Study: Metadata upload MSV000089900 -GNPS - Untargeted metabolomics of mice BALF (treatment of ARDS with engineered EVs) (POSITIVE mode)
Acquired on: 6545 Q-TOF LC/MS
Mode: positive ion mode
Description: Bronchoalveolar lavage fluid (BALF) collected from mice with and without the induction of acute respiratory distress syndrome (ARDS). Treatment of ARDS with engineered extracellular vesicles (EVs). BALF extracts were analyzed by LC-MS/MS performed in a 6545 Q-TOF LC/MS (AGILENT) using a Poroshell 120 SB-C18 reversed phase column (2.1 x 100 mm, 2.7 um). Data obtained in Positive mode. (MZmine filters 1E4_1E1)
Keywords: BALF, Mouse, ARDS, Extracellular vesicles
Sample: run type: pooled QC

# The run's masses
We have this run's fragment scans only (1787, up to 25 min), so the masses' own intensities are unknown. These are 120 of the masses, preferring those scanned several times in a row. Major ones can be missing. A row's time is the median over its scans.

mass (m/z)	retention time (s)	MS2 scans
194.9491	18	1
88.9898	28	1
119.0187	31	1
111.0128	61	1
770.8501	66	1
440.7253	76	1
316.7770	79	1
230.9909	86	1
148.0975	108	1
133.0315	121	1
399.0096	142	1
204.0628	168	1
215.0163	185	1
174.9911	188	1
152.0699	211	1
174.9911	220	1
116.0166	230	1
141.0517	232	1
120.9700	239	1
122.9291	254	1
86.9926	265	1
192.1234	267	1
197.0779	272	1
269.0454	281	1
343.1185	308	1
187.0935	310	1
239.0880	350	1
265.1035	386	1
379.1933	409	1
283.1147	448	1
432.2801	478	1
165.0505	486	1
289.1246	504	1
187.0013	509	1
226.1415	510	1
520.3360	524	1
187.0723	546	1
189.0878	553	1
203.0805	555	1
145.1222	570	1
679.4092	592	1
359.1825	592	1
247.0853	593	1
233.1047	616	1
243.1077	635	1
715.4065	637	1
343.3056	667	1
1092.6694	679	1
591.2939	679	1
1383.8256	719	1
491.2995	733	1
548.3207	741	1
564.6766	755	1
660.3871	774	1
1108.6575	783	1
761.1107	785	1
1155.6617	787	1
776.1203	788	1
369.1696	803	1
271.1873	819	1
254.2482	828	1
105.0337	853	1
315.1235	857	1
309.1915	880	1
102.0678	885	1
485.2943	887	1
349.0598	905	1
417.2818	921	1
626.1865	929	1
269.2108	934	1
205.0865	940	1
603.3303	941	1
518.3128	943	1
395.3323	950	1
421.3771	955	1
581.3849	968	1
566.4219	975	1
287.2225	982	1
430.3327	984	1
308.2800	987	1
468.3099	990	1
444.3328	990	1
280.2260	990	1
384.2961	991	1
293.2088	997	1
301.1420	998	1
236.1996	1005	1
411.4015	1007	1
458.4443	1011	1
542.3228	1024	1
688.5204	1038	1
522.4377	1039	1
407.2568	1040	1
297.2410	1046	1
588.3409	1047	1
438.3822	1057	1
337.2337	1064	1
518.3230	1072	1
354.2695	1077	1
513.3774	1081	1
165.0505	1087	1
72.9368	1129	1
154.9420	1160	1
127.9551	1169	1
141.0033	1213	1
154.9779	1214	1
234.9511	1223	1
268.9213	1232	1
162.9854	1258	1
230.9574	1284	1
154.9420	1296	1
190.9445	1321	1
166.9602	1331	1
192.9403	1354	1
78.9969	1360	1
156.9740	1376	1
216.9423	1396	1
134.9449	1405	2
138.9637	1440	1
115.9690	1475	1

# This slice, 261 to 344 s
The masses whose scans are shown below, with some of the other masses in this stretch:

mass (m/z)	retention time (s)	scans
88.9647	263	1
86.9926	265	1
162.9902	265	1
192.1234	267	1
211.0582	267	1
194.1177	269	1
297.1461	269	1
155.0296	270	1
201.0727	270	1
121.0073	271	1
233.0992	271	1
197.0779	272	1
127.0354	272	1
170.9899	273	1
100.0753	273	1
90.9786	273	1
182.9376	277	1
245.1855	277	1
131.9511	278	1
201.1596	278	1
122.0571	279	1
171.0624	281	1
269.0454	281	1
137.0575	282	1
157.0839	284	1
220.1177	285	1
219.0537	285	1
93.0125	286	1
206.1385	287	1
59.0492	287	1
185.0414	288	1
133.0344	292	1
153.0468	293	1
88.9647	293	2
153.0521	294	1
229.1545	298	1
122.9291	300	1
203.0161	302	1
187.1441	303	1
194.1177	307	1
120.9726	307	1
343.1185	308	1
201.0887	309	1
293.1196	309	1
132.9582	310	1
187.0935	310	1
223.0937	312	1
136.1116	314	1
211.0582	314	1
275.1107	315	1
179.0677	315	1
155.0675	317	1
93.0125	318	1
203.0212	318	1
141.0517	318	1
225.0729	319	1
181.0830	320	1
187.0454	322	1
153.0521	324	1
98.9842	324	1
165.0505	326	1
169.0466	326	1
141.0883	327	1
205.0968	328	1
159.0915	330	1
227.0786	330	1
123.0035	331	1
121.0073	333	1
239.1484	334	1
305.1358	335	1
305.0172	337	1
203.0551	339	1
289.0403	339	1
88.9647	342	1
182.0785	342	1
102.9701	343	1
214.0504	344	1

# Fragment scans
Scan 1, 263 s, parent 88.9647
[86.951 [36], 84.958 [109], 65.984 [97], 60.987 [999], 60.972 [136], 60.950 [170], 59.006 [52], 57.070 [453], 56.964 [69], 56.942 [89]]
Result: Reads as inorganic or metal-containing ion. (p = 0.80)

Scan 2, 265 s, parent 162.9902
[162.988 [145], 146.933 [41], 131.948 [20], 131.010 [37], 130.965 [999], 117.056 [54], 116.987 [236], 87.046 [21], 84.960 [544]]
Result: Reads as inorganic or metal-containing ion. (p = 0.80)

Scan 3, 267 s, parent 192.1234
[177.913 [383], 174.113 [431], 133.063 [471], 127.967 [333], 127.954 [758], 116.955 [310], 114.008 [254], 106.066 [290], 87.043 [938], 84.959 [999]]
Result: Neutral losses: H2O to 174.113.

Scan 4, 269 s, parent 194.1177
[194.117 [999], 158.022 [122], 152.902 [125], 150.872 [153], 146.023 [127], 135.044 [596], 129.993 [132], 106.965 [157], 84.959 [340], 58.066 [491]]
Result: Likely formula C11H15NO2 ([M+H]+, ion C11H16NO2+).

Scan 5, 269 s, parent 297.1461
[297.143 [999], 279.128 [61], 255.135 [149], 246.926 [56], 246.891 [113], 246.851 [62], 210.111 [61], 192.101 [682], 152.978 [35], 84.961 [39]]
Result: Likely formula C14H20N2O5 ([M+H]+, ion C14H21N2O5+). (p = 0.79). Class: Carboxylic acids and derivatives. A better scan would help confirm this.
Candidates for C14H20N2O5 [M+H]+, with the chance of each: CC(=O)NC(CCCCn1cc(O)c(=O)cc1C)C(=O)O (in silico) 7% | CC(=O)NC(CCCCn1ccc(=O)c(O)c1C)C(=O)O (in silico) 3% | something else 90%
Peaks: 192.101 C11H14NO2+ | 210.111 C11H16NO3+ | 255.135 C12H19N2O4+ | 297.143 C14H21N2O5+ (precursor)

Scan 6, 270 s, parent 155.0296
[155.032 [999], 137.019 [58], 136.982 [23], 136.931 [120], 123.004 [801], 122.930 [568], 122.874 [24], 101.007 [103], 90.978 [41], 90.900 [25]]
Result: Reads as inorganic or metal-containing ion. A better scan would help confirm this. (p = 0.77)

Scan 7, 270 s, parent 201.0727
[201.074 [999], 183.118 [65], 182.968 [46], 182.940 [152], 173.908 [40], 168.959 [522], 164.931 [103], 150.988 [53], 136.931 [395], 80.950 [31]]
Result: Reads as inorganic or metal-containing ion. A better scan would help confirm this. (p = 0.78)

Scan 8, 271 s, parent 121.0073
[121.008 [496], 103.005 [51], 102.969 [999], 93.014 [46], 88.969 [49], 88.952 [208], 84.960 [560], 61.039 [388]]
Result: Reads as inorganic or metal-containing ion. (p = 0.80)

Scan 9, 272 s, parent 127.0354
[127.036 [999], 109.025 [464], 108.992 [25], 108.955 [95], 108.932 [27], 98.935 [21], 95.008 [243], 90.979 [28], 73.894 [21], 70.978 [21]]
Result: Likely magnesium adduct ion: MgC3H7N2O2+. A better scan would help confirm this. (p = 0.51)

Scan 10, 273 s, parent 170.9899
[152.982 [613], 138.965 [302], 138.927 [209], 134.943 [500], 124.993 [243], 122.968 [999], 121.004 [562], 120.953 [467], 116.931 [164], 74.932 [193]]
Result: Reads as inorganic or metal-containing ion. (p = 0.80)

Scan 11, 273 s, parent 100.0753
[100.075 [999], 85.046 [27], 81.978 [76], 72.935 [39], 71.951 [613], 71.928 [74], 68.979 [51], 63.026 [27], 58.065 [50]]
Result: Ion formula probably C5H10NO+.

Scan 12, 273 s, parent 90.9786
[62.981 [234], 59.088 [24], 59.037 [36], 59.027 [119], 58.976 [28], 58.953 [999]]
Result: Reads as salt cluster ion. (p = 0.80)

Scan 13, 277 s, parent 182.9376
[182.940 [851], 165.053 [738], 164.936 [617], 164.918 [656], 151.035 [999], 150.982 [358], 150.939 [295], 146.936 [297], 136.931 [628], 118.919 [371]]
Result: Ion formula probably C5H2ClNaO2P+. A better scan would help confirm this.

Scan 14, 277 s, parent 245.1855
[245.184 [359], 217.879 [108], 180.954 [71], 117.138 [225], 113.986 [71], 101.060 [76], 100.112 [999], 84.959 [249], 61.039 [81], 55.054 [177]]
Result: Likely formula C12H24N2O3 ([M+H]+, ion C12H25N2O3+). (p = 0.79).
Peaks: 55.054 C4H7+ | 100.112 C6H14N+ | 101.060 C5H9O2+ | 117.138 C6H17N2+ | 245.184 C12H25N2O3+ (precursor)

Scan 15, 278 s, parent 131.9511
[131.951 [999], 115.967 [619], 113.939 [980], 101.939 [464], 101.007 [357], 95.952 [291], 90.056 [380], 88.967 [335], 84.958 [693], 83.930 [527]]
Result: Neutral losses: H2O to 113.939, CH2O to 101.939.

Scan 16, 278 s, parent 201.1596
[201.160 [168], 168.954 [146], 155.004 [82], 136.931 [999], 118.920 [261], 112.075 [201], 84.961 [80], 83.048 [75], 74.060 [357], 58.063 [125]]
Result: Ion formula probably C10H21N2O2+. A better scan would help confirm this. Much of the strong signal is not assigned to this ion.

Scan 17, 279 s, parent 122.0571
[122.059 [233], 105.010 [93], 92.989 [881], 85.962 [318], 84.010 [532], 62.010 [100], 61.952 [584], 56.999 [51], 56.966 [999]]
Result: Ion formula probably C5H9NNaO+. This ion alone may not settle the call. Much of the strong signal is not assigned to this ion.

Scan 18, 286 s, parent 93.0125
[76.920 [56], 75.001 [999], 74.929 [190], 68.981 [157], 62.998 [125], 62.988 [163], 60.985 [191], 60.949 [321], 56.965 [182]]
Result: Neutral losses: H2O to 75.001, CH4O to 60.985.

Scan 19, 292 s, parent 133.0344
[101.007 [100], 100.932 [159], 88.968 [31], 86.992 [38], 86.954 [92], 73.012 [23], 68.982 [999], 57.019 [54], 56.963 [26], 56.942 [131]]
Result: Likely magnesium adduct ion: MgC3H9O4+. (p = 0.74)

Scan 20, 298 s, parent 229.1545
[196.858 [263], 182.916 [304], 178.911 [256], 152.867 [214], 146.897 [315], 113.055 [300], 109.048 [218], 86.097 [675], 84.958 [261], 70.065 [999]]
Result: Likely formula C11H20N2O3 ([M+H]+, ion C11H21N2O3+). Much of the strong signal is not assigned to this ion.

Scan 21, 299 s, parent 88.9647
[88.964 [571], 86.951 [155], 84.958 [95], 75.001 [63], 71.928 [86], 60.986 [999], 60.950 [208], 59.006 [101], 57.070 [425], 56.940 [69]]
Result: Reads as inorganic or metal-containing ion. (p = 0.80)

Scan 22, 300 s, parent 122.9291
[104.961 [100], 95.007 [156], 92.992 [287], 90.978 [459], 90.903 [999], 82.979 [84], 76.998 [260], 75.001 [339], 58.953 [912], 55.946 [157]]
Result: Reads as inorganic or metal-containing ion. (p = 0.80)

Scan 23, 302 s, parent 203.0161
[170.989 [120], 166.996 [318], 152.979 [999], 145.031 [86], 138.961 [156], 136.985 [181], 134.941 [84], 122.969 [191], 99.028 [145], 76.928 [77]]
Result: Reads as inorganic or metal-containing ion. (p = 0.80)

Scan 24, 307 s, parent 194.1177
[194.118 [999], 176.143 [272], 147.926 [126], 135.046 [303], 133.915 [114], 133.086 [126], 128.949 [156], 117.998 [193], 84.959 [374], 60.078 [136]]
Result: Ion formula probably C11H16NO2+. A better scan would help confirm this. Much of the strong signal is not assigned to this ion.

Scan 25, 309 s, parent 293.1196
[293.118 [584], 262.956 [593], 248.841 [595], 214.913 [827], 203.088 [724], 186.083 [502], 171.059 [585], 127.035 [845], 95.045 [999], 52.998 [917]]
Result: Unknown.

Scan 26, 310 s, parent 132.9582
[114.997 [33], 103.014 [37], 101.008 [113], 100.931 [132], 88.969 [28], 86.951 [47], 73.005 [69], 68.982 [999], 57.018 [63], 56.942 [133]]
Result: Reads as inorganic or metal-containing ion. (p = 0.80)

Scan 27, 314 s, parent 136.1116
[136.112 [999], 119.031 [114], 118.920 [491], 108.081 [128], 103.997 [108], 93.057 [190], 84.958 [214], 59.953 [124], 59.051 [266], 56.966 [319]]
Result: Ion formula probably C9H14N+. Much of the strong signal is not assigned to this ion.

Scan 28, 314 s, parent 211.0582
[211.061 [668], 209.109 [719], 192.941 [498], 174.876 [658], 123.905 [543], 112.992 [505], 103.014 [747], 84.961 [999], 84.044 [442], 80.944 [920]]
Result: Unknown.

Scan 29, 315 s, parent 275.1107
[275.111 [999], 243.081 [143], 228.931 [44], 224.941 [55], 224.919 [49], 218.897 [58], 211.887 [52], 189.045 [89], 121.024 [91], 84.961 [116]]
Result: Unassigned.

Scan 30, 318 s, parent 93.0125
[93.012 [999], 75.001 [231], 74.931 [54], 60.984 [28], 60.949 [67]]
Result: Likely formula CH4N2OS ([M+H]+, ion CH5N2OS+). A better scan would help confirm this. (p = 0.76).
Candidates for CH4N2OS [M+H]+, with the chance of each: hydroxythiourea, NC(=S)NO 9% | diazenyl-methyl-oxidosulfanium, C[S+]([O-])N=N 6% | hydroxy (1E)-N-aminomethanimidothioate, NN=CSO 3% | hydroxy carbamimidothioate, N=C(N)SO 3% | something else 79%

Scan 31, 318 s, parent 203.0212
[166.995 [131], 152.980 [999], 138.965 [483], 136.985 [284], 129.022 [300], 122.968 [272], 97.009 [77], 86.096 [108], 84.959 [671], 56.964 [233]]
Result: Reads as inorganic or metal-containing ion. (p = 0.80)

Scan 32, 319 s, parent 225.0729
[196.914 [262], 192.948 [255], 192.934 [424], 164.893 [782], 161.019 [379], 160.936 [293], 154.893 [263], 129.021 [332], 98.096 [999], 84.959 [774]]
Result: Unknown.

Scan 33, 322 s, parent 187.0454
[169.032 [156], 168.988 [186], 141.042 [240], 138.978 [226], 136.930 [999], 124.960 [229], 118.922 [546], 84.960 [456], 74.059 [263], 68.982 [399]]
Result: No annotation.

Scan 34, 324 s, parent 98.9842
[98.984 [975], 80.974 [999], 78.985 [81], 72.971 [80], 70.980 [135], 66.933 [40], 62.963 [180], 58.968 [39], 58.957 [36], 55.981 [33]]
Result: Reads as inorganic or metal-containing ion. (p = 0.80)

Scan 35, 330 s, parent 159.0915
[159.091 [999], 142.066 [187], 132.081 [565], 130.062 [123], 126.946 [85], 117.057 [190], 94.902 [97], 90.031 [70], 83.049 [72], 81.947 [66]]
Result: Likely formula C10H10N2 ([M+H]+, ion C10H11N2+). A better scan would help confirm this. (p = 0.75).
Candidates for C10H10N2 [M+H]+, with the chance of each: 1,2,3,4-tetrahydropyrrolo[2,3-b]indole, c1ccc2c3c([nH]c2c1)NCC3 13% | something else 87%
Peaks: 132.081 C9H10N+ | 142.066 C10H8N+ | 159.091 C10H11N2+ (precursor)

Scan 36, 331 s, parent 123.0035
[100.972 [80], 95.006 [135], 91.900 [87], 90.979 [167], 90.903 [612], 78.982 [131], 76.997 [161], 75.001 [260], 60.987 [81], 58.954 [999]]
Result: Reads as inorganic or metal-containing ion. A better scan would help confirm this. (p = 0.77)

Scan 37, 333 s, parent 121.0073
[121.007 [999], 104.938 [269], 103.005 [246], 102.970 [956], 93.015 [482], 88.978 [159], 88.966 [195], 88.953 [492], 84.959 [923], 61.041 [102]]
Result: Reads as inorganic or metal-containing ion. (p = 0.80)

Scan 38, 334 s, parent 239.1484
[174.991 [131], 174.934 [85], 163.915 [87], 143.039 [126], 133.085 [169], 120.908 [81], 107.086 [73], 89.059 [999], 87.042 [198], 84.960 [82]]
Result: Likely formula C10H22O6 ([M+H]+, ion C10H23O6+). (p = 0.96).
Candidates for C10H22O6 [M+H]+, with the chance of each: pentaethylene glycol, OCCOCCOCCOCCOCCO 45% | something else 55%
Peaks: 89.059 C4H9O2+ | 107.086 C8H11+ | 133.085 C6H13O3+

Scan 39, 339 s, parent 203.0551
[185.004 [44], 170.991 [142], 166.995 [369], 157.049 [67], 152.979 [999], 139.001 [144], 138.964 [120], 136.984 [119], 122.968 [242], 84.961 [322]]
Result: Ion formula probably C8H11O6+. A better scan would help confirm this. Much of the strong signal is not assigned to this ion.

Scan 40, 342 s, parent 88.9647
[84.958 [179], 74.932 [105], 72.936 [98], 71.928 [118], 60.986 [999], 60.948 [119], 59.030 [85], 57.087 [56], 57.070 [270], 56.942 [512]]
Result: Reads as inorganic or metal-containing ion. (p = 0.80)

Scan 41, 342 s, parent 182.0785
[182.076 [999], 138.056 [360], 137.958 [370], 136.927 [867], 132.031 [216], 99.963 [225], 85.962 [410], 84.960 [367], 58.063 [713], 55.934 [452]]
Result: Not annotated.

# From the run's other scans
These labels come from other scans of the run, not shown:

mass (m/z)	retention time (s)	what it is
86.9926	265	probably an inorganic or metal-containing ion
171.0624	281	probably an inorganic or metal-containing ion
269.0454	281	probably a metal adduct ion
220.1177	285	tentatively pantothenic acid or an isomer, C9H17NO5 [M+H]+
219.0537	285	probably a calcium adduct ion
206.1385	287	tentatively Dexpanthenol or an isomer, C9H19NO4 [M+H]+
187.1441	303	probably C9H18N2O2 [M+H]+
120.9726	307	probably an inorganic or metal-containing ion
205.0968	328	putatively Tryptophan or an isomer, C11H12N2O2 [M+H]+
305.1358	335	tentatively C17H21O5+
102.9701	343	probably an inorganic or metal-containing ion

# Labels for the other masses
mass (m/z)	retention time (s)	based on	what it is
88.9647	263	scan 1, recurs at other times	probably an inorganic or metal-containing ion (perhaps background, or a peak's tail)
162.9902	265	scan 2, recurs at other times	probably an inorganic or metal-containing ion (perhaps background, or a peak's tail)
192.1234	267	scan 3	no label
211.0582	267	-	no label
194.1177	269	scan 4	probably C11H15NO2 [M+H]+
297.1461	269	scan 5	probably C14H20N2O5 [M+H]+
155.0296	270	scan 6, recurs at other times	probably an inorganic or metal-containing ion (perhaps background, or a peak's tail)
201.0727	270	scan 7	probably an inorganic or metal-containing ion
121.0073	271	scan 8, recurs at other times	probably an inorganic or metal-containing ion (perhaps background, or a peak's tail)
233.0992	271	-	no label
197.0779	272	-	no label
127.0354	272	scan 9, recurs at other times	probably a magnesium adduct ion (perhaps background, or a peak's tail)
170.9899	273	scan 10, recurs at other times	probably an inorganic or metal-containing ion (perhaps background, or a peak's tail)
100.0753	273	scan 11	tentatively C5H10NO+
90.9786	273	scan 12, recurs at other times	probably a salt cluster ion (perhaps background, or a peak's tail)
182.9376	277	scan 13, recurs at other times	tentatively C5H2ClNaO2P+ (perhaps background, or a peak's tail)
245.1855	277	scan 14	probably C12H24N2O3 [M+H]+
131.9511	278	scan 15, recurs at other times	no label (perhaps background, or a peak's tail)
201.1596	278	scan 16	tentatively C10H21N2O2+ (the spectrum may be mixed)
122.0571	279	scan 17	tentatively C5H9NNaO+ (the spectrum may be mixed)
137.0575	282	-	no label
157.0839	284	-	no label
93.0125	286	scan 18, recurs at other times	no label (perhaps background, or a peak's tail)
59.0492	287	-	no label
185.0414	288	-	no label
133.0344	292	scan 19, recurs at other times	probably a magnesium adduct ion (perhaps background, or a peak's tail)
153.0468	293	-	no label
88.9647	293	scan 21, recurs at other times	probably an inorganic or metal-containing ion (perhaps background, or a peak's tail)
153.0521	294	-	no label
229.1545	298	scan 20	probably C11H20N2O3 [M+H]+ (the spectrum may be mixed)
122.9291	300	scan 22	probably an inorganic or metal-containing ion
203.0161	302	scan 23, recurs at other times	probably an inorganic or metal-containing ion (perhaps background, or a peak's tail)
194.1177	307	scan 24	tentatively C11H16NO2+ (the spectrum may be mixed)
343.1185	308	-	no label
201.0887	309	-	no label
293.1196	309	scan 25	no label
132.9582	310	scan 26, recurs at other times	probably an inorganic or metal-containing ion (perhaps background, or a peak's tail)
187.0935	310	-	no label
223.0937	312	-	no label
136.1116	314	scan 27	tentatively C9H14N+ (the spectrum may be mixed)
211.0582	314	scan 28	no label
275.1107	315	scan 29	no label
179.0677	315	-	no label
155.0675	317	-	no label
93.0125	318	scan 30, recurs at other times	probably CH4N2OS [M+H]+ (perhaps background, or a peak's tail)
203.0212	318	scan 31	probably an inorganic or metal-containing ion
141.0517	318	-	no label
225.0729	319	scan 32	no label
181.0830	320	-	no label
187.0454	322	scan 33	no label
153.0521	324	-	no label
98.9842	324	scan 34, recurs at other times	probably an inorganic or metal-containing ion (perhaps background, or a peak's tail)
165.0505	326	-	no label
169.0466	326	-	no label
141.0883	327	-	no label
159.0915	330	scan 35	probably C10H10N2 [M+H]+
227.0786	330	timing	probably [M+Na]+ of the molecule that gives 205.0968 (putatively Tryptophan or an isomer)
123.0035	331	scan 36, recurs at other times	probably an inorganic or metal-containing ion (perhaps background, or a peak's tail)
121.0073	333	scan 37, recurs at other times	probably an inorganic or metal-containing ion (perhaps background, or a peak's tail)
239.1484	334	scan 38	probably C10H22O6 [M+H]+
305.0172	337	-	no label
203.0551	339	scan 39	tentatively C8H11O6+ (the spectrum may be mixed)
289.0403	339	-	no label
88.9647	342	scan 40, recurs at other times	probably an inorganic or metal-containing ion (perhaps background, or a peak's tail)
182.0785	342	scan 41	no label
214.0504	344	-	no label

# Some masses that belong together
- At 328 s, 2 masses probably come from one molecule, putatively Tryptophan or an isomer (C11H12N2O2): 205.0968 [M+H]+ and 227.0786 [M+Na]+.